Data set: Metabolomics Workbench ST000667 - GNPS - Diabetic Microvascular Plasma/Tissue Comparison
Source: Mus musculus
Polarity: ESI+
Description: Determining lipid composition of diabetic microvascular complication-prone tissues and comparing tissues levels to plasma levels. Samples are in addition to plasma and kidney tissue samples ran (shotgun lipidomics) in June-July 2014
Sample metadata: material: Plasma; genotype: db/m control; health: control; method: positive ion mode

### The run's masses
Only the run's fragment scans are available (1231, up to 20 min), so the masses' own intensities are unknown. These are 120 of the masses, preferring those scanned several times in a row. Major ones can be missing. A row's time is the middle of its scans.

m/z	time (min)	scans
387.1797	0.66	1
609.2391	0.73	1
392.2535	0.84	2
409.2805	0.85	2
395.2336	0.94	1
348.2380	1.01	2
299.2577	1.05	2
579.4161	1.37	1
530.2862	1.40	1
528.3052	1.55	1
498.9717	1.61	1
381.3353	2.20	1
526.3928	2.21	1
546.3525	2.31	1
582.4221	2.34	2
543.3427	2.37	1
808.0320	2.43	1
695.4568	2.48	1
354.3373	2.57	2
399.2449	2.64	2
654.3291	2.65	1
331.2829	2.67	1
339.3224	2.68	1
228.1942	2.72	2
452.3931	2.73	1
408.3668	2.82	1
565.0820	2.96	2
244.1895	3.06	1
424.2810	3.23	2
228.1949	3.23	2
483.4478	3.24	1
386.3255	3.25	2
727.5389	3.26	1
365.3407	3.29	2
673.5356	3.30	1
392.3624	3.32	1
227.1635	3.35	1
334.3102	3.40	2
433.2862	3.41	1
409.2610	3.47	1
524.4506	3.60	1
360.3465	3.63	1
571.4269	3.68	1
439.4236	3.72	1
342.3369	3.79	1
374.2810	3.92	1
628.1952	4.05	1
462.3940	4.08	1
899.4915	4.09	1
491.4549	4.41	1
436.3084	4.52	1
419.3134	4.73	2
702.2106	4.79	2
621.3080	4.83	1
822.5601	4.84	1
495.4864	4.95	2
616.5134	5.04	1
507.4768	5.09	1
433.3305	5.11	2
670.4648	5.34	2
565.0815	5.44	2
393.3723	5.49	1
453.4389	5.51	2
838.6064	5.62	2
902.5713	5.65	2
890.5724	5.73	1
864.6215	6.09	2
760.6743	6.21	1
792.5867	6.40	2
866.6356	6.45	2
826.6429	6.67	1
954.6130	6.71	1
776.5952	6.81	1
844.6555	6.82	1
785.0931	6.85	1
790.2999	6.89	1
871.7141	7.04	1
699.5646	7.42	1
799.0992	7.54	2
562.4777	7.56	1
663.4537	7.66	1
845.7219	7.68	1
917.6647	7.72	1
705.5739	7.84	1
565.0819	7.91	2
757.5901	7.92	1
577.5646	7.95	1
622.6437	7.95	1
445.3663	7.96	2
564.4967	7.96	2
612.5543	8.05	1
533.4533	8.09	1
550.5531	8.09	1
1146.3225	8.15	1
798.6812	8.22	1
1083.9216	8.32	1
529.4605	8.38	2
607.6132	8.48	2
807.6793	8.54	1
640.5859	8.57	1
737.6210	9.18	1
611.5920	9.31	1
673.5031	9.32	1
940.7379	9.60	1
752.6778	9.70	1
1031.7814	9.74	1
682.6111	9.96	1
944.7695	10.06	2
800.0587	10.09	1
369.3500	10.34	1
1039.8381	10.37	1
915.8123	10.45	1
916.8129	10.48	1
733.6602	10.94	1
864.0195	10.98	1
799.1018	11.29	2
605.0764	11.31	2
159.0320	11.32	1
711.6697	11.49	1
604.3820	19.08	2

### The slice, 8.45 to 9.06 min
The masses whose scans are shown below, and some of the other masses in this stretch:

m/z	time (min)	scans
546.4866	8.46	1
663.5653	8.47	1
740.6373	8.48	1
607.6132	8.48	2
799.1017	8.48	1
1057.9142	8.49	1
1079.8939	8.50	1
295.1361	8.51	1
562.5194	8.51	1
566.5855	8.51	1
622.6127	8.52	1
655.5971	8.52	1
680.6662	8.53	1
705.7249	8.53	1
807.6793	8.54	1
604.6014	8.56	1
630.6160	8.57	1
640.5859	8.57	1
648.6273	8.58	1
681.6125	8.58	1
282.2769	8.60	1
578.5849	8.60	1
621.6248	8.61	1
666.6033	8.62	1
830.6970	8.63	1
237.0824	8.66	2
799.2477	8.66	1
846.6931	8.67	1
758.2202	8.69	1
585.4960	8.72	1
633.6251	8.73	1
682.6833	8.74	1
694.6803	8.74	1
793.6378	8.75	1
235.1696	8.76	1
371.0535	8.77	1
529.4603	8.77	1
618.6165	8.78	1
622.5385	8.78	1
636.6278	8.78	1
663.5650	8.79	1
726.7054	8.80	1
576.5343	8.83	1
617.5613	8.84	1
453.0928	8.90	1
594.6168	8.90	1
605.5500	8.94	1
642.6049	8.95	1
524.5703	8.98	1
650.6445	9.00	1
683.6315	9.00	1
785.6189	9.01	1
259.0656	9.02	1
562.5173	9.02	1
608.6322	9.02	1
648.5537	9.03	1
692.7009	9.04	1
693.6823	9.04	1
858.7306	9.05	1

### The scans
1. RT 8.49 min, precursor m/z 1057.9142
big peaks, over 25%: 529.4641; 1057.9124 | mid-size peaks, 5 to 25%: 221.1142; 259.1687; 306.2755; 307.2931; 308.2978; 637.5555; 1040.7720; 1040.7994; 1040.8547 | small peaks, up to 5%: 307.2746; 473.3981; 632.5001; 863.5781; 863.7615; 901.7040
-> Tentative composition C70H121O6+. Another ion of the same compound would help confirm this.

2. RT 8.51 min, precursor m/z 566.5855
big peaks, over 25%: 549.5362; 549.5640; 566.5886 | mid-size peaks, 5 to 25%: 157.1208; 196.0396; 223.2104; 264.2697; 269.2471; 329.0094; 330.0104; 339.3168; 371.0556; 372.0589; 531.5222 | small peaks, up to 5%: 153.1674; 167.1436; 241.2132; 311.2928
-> Tentative composition C37H76NO2+. (p = 0.80). Class: Fatty Acyls.
Peaks:
- 167.1436 = C11H19O+
- 264.2697 = C18H34N+
- 269.2471 = C17H33O2+
- 549.5640 = C37H73O2+ (NH3 lost)
- 566.5886 = C37H76NO2+ precursor

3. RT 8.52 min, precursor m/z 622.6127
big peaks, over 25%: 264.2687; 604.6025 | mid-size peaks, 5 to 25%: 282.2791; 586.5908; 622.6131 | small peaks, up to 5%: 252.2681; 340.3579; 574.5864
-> The fragments point to ceramide: Cer 18:1;O2/22:0, C40H79NO3, [M+H]+. Double-bond positions are not determined.
Peaks:
- 252.2681 = C17H34N+
- 264.2687 = C18H34N+
- 282.2791 = C18H36NO+
- 586.5908 = C40H76NO+ (2 H2O lost)
- 604.6025 = C40H78NO2+ (H2O lost)

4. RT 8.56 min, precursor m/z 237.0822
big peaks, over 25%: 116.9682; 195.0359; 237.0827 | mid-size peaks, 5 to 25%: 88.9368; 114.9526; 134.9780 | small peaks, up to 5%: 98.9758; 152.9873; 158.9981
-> Likely inorganic or metal-containing ion. (p = 0.93)

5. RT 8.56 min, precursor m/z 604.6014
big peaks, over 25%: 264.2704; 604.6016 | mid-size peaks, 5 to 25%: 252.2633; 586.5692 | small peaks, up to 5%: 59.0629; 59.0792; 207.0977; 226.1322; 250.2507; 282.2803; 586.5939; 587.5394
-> Appears at about the same time as scan 3, and together they fit one molecule, C40H79NO3, as [M+H]+ there and [M+H-H2O]+ here. That would make the ion C40H78NO2+.
Peaks:
- 264.2704 = C18H34N+
- 282.2803 = C18H36NO+
- 586.5692 = C40H74O2+•
- 586.5939 = C40H76NO+ (H2O lost)
- 604.6016 = C40H78NO2+ precursor

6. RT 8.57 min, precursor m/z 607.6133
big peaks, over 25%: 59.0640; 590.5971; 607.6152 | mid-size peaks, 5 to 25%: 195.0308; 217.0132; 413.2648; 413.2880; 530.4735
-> Tentative composition C39H79N2O2+. Another ion of the same compound would help confirm this.

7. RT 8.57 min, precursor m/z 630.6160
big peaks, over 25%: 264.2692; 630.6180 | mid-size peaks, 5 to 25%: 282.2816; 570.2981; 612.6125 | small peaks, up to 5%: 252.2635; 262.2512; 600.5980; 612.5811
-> The ion is C42H80NO2+. Another ion of the same compound would help confirm this. (p = 0.92).
Peaks:
- 264.2692 = C18H34N+
- 612.6125 = C42H78NO+ (H2O lost)
- 630.6180 = C42H80NO2+ precursor

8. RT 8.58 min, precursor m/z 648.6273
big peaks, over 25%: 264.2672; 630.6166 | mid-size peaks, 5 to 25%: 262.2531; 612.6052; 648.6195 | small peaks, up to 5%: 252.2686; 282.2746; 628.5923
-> The ion is C42H82NO3+. (p = 1.00). Class: Sphingolipids.
Peaks:
- 262.2531 = C18H32N+
- 264.2672 = C18H34N+
- 612.6052 = C42H78NO+ (2 H2O lost)
- 630.6166 = C42H80NO2+ (H2O lost)

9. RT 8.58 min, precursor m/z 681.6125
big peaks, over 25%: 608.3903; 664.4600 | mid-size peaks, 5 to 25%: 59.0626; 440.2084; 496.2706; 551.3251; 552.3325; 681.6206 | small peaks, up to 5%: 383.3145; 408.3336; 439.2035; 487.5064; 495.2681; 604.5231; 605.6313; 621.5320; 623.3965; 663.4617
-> The ion is C41H81N2O5+. Another ion of the same compound would help confirm this. Much of the strong signal is not assigned to this ion.

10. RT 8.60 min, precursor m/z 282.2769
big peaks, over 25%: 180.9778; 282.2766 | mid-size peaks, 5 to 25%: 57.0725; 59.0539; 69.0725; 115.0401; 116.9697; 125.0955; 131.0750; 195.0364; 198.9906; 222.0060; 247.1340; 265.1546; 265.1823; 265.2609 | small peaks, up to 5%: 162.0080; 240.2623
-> No annotation.

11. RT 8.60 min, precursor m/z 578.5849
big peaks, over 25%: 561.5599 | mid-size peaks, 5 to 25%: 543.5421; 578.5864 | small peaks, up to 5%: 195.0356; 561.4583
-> Neutral losses: NH3 to 561.5599. Tentative formulas, best first: C38H76NO2+ 0.92.

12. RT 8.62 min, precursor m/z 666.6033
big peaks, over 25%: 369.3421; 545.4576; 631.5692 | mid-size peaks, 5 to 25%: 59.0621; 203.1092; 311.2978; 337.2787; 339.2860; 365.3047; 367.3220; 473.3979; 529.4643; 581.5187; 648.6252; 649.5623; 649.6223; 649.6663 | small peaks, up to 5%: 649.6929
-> Likely formula C41H76O5 ([M+NH4]+, ion C41H80NO5+).

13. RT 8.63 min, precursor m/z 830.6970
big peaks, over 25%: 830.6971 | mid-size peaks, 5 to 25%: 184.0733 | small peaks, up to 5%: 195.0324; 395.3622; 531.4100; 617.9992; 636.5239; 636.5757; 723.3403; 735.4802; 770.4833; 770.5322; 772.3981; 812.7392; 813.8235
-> [M+H]+ of PC O-40:1, C48H96NO7P (rule-based lipid annotation). Sum composition; the individual chains are not resolved.
Peaks:
- 184.0733 = C5H15NO4P+
- 830.6971 = C48H97NO7P+ precursor

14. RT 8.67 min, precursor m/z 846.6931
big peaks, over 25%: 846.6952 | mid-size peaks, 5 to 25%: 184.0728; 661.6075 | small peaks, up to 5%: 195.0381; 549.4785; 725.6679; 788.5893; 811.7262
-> Level 3: PC 40:0 | C48H96NO8P | [M+H]+.
Peaks:
- 184.0728 = C5H15NO4P+
- 846.6952 = C48H97NO8P+ precursor

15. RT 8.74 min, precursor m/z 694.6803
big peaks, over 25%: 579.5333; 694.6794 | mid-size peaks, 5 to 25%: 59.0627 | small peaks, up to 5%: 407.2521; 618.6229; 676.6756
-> Likely inorganic or metal-containing ion. (p = 0.80)

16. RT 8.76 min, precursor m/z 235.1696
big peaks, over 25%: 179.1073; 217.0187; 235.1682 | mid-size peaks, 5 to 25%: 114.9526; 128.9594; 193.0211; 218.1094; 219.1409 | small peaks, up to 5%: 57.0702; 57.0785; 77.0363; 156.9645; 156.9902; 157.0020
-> Likely formula C15H22O2 ([M+H]+, ion C15H23O2+).

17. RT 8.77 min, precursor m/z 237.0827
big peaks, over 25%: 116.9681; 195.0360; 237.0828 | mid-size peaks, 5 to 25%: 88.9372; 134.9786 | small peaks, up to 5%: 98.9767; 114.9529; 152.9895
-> Likely inorganic or metal-containing ion. (p = 0.93)

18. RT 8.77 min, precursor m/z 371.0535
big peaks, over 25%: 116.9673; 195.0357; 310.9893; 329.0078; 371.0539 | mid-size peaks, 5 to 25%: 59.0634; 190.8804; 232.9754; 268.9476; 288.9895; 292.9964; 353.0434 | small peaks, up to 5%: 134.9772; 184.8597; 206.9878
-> Likely metal adduct ion. (p = 0.78)

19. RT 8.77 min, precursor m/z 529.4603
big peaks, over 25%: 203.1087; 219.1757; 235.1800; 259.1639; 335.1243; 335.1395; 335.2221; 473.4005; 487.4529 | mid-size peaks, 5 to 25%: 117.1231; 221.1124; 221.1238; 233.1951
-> Neutral losses: C2H2O to 487.4529, C4H8 to 473.4005.

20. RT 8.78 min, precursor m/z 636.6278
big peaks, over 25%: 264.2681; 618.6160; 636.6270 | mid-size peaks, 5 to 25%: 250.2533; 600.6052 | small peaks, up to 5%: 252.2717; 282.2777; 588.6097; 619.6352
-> Tentatively the lipid Cer 41:1;O2 (C41H81NO3, [M+H]+). (p = 0.55).
Peaks:
- 250.2533 = C17H32N+
- 264.2681 = C18H34N+
- 600.6052 = C41H78NO+ (2 H2O lost)
- 618.6160 = C41H80NO2+ (H2O lost)
- 636.6270 = C41H82NO3+ precursor

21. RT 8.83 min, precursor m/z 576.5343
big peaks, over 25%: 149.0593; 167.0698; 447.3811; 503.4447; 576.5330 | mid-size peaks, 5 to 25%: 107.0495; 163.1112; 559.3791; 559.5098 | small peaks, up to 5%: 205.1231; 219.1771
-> [M+NH4]+ of C37H66O3; a weak lead is icosyl 3-(3,5-ditert-butyl-4-hydroxyphenyl)propanoate, CCCCCCCCCCCCCCCCCCCCOC(=O)CCc1cc(C(C)(C)C)c(O)c(C(C)(C)C)c1 or something close to it. (p = 0.55). Class: Fatty Acyls.
Peaks:
- 107.0495 = C7H7O+
- 149.0593 = C9H9O2+
- 163.1112 = C11H15O+
- 167.0698 = C9H11O3+
- 205.1231 = C13H17O2+
- 447.3811 = C29H51O3+
- 503.4447 = C33H59O3+ (C4H11N lost)
- 559.5098 = C37H67O3+ (NH3 lost)
- 576.5330 = C37H70NO3+ precursor

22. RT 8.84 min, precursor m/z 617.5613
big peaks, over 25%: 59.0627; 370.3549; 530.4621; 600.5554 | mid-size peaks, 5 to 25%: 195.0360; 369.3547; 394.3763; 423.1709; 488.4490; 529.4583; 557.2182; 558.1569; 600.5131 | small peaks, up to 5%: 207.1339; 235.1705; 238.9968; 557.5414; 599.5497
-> The ion is C39H73N2O3+. Another ion of the same compound would help confirm this.

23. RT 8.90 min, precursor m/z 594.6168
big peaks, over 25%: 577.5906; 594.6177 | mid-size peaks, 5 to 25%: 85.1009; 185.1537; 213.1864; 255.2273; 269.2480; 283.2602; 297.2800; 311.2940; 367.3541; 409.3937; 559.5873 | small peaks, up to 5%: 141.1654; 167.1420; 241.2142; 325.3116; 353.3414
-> The ion is best explained as C39H80NO2+.
Peaks:
- 85.1009 = C6H13+
- 185.1537 = C11H21O2+
- 213.1864 = C13H25O2+
- 269.2480 = C17H33O2+
- 297.2800 = C19H37O2+
- 311.2940 = C20H39O2+
- 325.3116 = C21H41O2+
- 353.3414 = C23H45O2+
- 577.5906 = C39H77O2+ (NH3 lost)
- 594.6177 = C39H80NO2+ precursor

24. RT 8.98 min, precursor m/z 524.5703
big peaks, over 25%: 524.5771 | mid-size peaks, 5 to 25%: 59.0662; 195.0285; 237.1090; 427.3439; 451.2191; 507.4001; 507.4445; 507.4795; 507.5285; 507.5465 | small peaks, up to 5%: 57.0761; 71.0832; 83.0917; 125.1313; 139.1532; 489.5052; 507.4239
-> Neutral losses: NH3 to 507.5465.

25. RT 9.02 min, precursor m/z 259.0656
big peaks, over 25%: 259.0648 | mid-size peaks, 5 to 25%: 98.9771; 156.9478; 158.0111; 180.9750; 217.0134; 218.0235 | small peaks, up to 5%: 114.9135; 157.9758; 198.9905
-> Likely iron adduct ion: FeC13H17NO+. (p = 0.67)

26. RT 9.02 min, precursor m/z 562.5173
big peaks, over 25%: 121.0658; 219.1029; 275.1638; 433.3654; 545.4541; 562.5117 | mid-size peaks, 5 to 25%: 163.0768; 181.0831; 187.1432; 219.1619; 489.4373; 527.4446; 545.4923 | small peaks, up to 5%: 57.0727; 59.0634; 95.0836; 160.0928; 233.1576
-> Neutral losses: NH3 to 545.4923. Small ions: 121.0658 C8H9O+.

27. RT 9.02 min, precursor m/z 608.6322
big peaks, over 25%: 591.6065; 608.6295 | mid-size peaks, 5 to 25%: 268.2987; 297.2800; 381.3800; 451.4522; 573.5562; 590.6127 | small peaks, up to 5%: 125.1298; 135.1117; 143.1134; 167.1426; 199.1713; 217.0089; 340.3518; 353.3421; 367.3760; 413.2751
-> Neutral losses: NH3 to 591.6065. Tentative formulas, best first: C40H82NO2+ 0.89. Under C40H82NO2+: assigned product ions: 591.6065 C40H79O2+, 451.4522 C30H59O2+, 353.3421 C23H45O2+, 297.2800 C19H37O2+, 268.2987 C18H38N+, 167.1426 C11H19O+.

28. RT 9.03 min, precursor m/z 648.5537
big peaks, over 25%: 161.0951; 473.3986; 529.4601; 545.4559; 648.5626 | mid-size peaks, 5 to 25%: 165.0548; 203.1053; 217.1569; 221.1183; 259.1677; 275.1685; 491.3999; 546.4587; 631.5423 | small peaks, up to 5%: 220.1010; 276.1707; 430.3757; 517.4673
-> Tentative composition C40H74NO5+. (p = 0.59).
Peaks:
- 165.0548 = C9H9O3+
- 221.1183 = C13H17O3+
- 473.3986 = C31H53O3+
- 529.4601 = C35H61O3+
- 545.4559 = C35H61O4+
- 648.5626 = C40H74NO5+ precursor

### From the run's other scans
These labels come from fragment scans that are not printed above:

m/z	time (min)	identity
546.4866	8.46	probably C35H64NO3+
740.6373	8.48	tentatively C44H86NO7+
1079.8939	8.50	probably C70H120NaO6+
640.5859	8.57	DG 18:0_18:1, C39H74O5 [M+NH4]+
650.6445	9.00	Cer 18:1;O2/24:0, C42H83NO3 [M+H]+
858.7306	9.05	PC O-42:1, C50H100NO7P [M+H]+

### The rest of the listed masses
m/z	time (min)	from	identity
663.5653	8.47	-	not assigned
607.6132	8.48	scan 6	tentatively C39H79N2O2+
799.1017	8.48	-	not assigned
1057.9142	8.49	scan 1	tentatively C70H121O6+
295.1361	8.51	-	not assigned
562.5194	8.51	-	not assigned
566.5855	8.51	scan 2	tentatively C37H76NO2+
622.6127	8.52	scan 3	Cer 18:1;O2/22:0, C40H79NO3 [M+H]+
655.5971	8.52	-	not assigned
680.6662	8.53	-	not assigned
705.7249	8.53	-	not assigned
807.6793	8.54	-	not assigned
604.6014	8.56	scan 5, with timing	probably [M+H-H2O]+ of the molecule that gives 622.6127 (Cer 18:1;O2/22:0)
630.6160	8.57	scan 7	probably C42H80NO2+
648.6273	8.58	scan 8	C42H82NO3+
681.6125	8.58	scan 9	probably C41H81N2O5+ (the spectrum may be mixed)
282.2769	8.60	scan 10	not assigned
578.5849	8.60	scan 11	not assigned
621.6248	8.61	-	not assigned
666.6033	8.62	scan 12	probably C41H76O5 [M+NH4]+
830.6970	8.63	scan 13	PC O-40:1, C48H96NO7P [M+H]+
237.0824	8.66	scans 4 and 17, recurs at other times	probably an inorganic or metal-containing ion (perhaps background, or a peak's tail)
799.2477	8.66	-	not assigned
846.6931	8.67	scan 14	PC 40:0, C48H96NO8P [M+H]+
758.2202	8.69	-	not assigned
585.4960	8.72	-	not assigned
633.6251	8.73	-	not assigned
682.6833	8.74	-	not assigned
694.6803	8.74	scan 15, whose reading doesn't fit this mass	not assigned
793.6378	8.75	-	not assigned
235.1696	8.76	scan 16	probably C15H22O2 [M+H]+
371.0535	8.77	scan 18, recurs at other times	probably a metal adduct ion (perhaps background, or a peak's tail)
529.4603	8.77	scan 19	not assigned
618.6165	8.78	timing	probably [M+H-H2O]+ of the molecule that gives 636.6278 (tentatively Cer 41:1;O2)
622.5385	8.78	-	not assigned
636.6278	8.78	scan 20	tentatively Cer 41:1;O2, C41H81NO3 [M+H]+
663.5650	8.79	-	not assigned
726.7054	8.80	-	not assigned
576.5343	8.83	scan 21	tentatively icosyl 3-(3,5-ditert-butyl-4-hydroxyphenyl)propanoate or an isomer, C37H66O3 [M+NH4]+, usually a lab contaminant
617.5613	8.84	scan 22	probably C39H73N2O3+
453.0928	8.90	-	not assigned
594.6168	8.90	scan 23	C39H80NO2+
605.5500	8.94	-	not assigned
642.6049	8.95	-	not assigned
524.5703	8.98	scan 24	not assigned
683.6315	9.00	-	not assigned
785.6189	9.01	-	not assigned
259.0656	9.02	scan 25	probably an iron adduct ion
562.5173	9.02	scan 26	not assigned
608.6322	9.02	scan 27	not assigned
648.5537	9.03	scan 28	tentatively C40H74NO5+
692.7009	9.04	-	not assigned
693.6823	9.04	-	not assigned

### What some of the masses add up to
- At 8.52 min, 2 masses probably come from one molecule, Cer 18:1;O2/22:0 (C40H79NO3): 622.6127 [M+H]+ and 604.6014 [M+H-H2O]+.
- At 8.78 min, 2 masses probably come from one molecule, tentatively Cer 41:1;O2 (C41H81NO3): 636.6278 [M+H]+ and 618.6165 [M+H-H2O]+.